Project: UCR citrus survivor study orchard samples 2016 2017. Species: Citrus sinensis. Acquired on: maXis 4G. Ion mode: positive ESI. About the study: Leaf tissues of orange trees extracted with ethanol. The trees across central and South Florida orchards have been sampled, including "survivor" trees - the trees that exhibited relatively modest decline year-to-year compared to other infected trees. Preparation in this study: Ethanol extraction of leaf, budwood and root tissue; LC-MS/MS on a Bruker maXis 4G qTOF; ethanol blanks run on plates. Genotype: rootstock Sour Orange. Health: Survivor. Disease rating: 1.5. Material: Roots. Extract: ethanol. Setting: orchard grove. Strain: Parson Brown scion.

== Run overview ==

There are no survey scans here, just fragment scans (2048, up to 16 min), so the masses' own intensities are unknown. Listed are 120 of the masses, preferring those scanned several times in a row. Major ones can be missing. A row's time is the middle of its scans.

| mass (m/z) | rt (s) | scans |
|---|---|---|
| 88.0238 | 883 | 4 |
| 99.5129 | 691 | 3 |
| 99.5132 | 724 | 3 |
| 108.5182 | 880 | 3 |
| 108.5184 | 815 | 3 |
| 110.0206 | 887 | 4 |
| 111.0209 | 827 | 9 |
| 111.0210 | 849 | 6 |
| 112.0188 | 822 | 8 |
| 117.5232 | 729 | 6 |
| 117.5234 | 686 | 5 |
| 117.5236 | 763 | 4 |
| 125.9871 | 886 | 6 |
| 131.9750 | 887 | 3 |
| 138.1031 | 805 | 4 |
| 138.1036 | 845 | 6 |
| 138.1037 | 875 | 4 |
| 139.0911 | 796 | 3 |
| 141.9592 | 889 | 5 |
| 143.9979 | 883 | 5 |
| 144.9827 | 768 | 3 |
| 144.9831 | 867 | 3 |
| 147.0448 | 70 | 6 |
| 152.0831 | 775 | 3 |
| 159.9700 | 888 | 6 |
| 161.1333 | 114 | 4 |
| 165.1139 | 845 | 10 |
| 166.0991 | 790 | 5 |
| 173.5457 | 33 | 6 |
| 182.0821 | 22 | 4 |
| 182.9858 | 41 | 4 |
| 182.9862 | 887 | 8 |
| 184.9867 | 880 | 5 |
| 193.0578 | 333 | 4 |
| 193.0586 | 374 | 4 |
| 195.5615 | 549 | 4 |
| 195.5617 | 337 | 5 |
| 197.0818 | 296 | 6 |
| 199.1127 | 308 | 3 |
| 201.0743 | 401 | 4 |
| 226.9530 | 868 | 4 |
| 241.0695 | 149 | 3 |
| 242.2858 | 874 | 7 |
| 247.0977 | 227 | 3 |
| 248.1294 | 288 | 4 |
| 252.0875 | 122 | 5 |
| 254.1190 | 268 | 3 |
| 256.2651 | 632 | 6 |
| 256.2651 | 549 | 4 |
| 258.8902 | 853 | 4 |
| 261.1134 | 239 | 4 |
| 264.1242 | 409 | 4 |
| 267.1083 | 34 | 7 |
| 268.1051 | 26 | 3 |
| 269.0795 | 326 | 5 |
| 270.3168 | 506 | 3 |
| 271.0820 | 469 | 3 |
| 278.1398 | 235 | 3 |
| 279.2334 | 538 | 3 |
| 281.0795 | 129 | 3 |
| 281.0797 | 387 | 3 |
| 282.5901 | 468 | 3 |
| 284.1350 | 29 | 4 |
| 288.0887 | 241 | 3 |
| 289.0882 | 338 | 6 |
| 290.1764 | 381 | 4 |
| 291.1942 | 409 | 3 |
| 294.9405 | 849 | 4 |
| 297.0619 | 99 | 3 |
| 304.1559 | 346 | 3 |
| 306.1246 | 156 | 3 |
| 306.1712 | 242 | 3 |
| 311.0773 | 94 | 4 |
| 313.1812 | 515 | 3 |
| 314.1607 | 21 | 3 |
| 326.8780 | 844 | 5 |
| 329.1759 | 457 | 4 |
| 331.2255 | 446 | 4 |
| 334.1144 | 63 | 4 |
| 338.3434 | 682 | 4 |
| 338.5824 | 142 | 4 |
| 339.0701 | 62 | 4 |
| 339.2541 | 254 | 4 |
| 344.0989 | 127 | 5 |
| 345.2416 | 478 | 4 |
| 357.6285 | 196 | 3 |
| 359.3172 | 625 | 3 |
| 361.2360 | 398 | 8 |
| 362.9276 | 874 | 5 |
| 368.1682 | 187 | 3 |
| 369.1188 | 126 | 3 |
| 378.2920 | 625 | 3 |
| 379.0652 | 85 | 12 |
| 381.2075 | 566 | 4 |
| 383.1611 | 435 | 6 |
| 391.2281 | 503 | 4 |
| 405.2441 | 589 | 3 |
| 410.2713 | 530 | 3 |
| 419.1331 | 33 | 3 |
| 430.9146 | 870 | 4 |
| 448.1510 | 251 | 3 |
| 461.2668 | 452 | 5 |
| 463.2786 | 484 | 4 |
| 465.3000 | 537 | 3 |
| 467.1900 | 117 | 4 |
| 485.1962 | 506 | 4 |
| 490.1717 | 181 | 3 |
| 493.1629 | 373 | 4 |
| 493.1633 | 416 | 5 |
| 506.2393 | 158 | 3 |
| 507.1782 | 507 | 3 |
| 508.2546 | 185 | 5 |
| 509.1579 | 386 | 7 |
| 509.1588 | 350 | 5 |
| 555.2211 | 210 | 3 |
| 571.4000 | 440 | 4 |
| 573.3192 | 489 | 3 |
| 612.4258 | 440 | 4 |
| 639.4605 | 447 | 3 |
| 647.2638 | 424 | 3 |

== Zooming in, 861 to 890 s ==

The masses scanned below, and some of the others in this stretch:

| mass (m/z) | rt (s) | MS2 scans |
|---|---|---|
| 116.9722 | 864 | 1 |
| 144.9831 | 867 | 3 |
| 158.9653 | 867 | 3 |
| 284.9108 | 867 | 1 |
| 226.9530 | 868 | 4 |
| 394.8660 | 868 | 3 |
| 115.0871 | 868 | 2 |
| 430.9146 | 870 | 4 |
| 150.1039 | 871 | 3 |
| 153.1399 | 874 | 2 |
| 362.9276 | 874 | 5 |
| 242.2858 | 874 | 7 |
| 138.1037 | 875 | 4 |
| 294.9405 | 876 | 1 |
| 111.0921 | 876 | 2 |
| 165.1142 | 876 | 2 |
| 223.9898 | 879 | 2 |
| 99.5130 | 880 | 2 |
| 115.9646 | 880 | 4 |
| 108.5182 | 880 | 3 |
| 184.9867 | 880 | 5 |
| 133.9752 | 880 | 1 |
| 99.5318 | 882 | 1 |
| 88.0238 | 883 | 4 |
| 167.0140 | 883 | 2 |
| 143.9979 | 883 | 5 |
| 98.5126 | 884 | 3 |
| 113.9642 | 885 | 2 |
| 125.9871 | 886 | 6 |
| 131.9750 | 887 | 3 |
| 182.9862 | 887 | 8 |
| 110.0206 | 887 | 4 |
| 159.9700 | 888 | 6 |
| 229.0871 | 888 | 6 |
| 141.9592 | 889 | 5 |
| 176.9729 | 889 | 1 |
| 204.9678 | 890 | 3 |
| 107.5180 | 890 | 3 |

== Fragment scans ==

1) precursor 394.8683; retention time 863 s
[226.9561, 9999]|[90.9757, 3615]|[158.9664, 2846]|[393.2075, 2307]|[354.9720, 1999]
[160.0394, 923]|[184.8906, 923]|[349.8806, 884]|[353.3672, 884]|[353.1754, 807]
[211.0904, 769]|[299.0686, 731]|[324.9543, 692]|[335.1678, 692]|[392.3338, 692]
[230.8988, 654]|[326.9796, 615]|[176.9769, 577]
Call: Likely inorganic or metal-containing ion. Estimated probability 0.80.

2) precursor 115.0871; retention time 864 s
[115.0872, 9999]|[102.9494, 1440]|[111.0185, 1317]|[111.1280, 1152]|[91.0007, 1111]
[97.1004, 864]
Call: Tentative composition C5H11N2O+.

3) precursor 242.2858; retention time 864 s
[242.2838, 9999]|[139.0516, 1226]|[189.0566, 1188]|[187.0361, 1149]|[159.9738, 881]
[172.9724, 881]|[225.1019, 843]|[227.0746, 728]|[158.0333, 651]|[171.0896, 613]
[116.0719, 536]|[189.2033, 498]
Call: Tentative composition C16H36N+. A better scan would help confirm this.

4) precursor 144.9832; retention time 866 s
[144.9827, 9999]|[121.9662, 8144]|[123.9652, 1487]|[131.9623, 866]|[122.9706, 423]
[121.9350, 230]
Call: Likely inorganic or metal-containing ion. Estimated probability 0.80.

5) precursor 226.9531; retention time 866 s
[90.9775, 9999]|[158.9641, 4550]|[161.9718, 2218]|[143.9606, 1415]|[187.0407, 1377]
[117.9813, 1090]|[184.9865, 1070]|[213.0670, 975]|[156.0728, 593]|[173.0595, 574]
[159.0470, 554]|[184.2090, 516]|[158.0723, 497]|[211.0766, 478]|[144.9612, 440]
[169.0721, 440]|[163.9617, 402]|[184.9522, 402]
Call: Likely salt cluster ion. Estimated probability 0.80.

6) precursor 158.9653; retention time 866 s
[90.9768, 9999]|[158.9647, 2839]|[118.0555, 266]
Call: Likely salt cluster ion. A better scan would help confirm this. Estimated probability 0.90.

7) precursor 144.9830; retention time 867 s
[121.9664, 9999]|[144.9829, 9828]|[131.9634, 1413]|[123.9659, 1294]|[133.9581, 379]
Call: Likely inorganic or metal-containing ion. A better scan would help confirm this. Estimated probability 0.76.

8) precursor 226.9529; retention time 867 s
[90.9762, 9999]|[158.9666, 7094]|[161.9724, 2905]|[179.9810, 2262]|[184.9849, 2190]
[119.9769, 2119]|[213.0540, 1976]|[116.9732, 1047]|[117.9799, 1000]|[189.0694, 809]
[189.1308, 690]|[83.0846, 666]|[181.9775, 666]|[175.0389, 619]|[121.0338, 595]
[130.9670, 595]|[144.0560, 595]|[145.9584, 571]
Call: Likely salt cluster ion. A better scan would help confirm this. Estimated probability 0.75.

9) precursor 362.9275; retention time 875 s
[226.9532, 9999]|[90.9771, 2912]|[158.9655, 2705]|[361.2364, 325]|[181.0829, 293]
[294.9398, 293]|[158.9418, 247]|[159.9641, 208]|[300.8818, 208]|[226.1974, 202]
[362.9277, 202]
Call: Likely salt cluster ion. Estimated probability 0.80.

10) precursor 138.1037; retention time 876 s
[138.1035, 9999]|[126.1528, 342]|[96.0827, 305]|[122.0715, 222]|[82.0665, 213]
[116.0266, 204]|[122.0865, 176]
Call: Ion C7H12N3+, likely [M+H]+ of C7H11N3; structure open. A better scan would help confirm this. Estimated probability 0.76.
Candidates for C7H11N3 [M+H]+, with the chance of each:
  1,4,6-trimethylpyrimidin-2-imine, Cc1cc(C)n(C)c(=N)n1, p=11%
  4-propan-2-ylpyrimidin-2-amine, CC(C)c1ccnc(N)n1, p=4%
  3-ethylpyrrole-1-carboximidamide, CCc1ccn(C(=N)N)c1, p=3%
  not listed, p=82%
Assigned peaks:
  m/z 82.0665 C5H8N+ (loss of C2H4N2)
  m/z 96.0827 C6H10N+ (loss of CH2N2)
  m/z 122.0715 C6H8N3+ (loss of CH4)
  m/z 138.1035 C7H12N3+ precursor

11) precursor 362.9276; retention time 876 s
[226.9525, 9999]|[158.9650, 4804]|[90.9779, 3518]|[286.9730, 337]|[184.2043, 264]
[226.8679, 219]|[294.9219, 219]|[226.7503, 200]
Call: Likely salt cluster ion. Estimated probability 0.80.

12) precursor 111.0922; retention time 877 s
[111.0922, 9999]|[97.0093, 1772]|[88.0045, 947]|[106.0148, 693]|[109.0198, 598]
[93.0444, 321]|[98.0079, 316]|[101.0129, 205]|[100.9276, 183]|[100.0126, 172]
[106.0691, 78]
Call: Tentative composition C6H11N2+. A better scan would help confirm this.

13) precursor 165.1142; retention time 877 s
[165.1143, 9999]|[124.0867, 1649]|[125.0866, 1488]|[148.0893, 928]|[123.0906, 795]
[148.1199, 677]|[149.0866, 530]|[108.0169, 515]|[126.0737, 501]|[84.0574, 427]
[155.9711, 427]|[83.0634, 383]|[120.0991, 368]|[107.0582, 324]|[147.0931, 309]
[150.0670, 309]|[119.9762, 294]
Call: The ion is C8H13N4+. A better scan would help confirm this.

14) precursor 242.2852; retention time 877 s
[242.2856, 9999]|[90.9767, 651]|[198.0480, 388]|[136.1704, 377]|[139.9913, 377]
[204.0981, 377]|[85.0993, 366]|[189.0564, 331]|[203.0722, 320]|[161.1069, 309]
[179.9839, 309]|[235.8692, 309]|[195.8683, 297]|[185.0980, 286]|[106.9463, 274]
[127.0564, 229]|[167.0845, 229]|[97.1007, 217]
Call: Tentative composition C16H36N+. A better scan would help confirm this.

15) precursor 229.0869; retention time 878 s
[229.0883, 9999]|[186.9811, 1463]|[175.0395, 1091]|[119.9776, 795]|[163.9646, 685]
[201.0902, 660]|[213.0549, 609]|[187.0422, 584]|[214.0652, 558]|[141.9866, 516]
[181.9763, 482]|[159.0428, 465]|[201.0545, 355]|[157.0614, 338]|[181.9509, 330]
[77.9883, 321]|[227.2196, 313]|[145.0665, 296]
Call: Tentative composition C14H13O3+.

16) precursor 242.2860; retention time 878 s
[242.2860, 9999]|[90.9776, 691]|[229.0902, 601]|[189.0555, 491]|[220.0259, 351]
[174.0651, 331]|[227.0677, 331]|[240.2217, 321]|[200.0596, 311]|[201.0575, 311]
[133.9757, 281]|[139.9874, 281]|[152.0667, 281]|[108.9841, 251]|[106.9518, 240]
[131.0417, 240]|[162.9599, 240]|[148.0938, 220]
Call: Tentative composition C16H36N+. A better scan would help confirm this.

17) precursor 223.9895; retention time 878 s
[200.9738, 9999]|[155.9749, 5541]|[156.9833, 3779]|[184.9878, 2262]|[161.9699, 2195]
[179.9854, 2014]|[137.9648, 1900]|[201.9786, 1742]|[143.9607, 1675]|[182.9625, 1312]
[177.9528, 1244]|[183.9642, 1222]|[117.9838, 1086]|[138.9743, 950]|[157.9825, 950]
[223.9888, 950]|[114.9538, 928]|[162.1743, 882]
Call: Likely inorganic or metal-containing ion. Estimated probability 0.80.

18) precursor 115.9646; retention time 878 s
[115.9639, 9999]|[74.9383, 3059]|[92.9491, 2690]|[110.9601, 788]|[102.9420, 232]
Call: Likely inorganic or metal-containing ion. Estimated probability 0.80.

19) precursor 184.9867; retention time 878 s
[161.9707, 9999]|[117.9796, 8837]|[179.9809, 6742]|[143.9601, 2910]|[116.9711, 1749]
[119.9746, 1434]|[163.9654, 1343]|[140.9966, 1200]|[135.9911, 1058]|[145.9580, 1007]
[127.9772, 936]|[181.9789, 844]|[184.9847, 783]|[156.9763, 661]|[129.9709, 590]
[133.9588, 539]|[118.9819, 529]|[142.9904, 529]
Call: Likely inorganic or metal-containing ion. Estimated probability 0.80.

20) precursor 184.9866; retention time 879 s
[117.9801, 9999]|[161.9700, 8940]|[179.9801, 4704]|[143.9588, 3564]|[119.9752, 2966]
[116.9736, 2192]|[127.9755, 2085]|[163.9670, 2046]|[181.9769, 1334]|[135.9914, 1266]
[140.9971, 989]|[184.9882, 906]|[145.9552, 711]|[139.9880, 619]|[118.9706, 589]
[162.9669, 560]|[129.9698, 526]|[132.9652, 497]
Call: Likely inorganic or metal-containing ion. Estimated probability 0.80.

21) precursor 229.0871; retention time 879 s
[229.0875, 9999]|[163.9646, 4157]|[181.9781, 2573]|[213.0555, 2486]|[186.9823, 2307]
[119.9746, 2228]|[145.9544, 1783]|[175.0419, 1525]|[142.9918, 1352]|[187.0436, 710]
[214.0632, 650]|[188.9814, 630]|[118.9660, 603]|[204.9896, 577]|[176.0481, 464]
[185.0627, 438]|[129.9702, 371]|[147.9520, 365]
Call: Ion C14H13O3+, likely [M+H]+ of C14H12O3; structure open. Much of the strong signal is not assigned to this ion.

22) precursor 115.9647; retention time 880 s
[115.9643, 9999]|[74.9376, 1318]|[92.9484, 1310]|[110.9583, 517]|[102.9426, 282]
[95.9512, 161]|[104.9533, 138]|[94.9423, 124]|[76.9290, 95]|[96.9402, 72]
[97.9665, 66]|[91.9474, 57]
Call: Likely inorganic or metal-containing ion. Estimated probability 0.80.

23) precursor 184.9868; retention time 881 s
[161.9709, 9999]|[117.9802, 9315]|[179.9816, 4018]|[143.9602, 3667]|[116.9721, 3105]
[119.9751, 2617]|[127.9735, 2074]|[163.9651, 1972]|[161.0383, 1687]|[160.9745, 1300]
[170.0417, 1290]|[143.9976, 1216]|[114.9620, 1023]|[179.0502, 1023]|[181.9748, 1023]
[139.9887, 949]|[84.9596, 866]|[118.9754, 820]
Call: Likely inorganic or metal-containing ion. Estimated probability 0.80.

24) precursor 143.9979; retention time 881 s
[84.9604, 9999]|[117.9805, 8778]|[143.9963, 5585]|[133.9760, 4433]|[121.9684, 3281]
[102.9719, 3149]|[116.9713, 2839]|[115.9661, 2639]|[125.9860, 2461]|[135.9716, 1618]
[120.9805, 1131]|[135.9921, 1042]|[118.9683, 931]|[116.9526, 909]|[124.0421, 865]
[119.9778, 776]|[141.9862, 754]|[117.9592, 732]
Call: Likely inorganic or metal-containing ion. Estimated probability 0.80.

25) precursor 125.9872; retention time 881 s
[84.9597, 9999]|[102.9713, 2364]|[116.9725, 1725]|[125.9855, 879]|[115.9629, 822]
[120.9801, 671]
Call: Likely inorganic or metal-containing ion. Estimated probability 0.80.

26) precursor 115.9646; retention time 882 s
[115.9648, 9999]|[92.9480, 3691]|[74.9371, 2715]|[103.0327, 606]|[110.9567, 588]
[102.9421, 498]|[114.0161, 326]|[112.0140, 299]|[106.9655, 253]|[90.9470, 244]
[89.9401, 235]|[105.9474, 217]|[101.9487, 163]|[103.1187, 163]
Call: Likely inorganic or metal-containing ion. Estimated probability 0.80.

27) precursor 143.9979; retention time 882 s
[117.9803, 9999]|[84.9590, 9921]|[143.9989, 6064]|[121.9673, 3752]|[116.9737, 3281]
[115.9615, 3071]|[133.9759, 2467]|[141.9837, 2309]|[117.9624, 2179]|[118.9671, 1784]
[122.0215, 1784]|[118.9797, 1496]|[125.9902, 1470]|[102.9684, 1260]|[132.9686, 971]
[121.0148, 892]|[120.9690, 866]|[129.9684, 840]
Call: Likely inorganic or metal-containing ion. Estimated probability 0.80.

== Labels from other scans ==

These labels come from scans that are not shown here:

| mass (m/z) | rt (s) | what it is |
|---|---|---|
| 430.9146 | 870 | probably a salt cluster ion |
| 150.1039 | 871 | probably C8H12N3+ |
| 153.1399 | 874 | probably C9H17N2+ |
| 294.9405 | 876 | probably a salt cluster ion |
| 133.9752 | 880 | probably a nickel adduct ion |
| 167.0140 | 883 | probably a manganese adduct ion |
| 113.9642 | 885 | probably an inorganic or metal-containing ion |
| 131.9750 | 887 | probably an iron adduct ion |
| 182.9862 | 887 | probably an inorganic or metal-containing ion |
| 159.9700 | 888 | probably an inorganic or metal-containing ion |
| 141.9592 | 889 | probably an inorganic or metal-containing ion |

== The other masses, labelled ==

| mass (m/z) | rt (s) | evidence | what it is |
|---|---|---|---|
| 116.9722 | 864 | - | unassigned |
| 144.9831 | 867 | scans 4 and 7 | probably an inorganic or metal-containing ion |
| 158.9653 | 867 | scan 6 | probably a salt cluster ion |
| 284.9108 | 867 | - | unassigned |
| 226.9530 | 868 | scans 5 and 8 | probably a salt cluster ion |
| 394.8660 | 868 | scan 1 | probably an inorganic or metal-containing ion |
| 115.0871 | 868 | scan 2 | tentatively C5H11N2O+ |
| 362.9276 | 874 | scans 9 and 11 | probably a salt cluster ion |
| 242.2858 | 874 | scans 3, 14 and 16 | tentatively C16H36N+ |
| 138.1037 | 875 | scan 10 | probably C7H11N3 [M+H]+ |
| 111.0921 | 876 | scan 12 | tentatively C6H11N2+ |
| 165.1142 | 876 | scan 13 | probably C8H13N4+ |
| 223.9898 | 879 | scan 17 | probably an inorganic or metal-containing ion |
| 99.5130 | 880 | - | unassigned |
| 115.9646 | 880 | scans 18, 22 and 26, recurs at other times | probably an inorganic or metal-containing ion (perhaps background, or a peak's tail) |
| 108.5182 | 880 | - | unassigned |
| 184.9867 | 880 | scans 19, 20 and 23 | probably an inorganic or metal-containing ion |
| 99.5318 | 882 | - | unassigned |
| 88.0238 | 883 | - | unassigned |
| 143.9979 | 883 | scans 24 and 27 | probably an inorganic or metal-containing ion |
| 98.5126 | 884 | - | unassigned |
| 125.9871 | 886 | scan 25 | probably an inorganic or metal-containing ion |
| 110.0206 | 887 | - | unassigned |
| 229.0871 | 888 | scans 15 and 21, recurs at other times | probably C14H12O3 [M+H]+ (the spectrum may be mixed) (perhaps background, or a peak's tail) |
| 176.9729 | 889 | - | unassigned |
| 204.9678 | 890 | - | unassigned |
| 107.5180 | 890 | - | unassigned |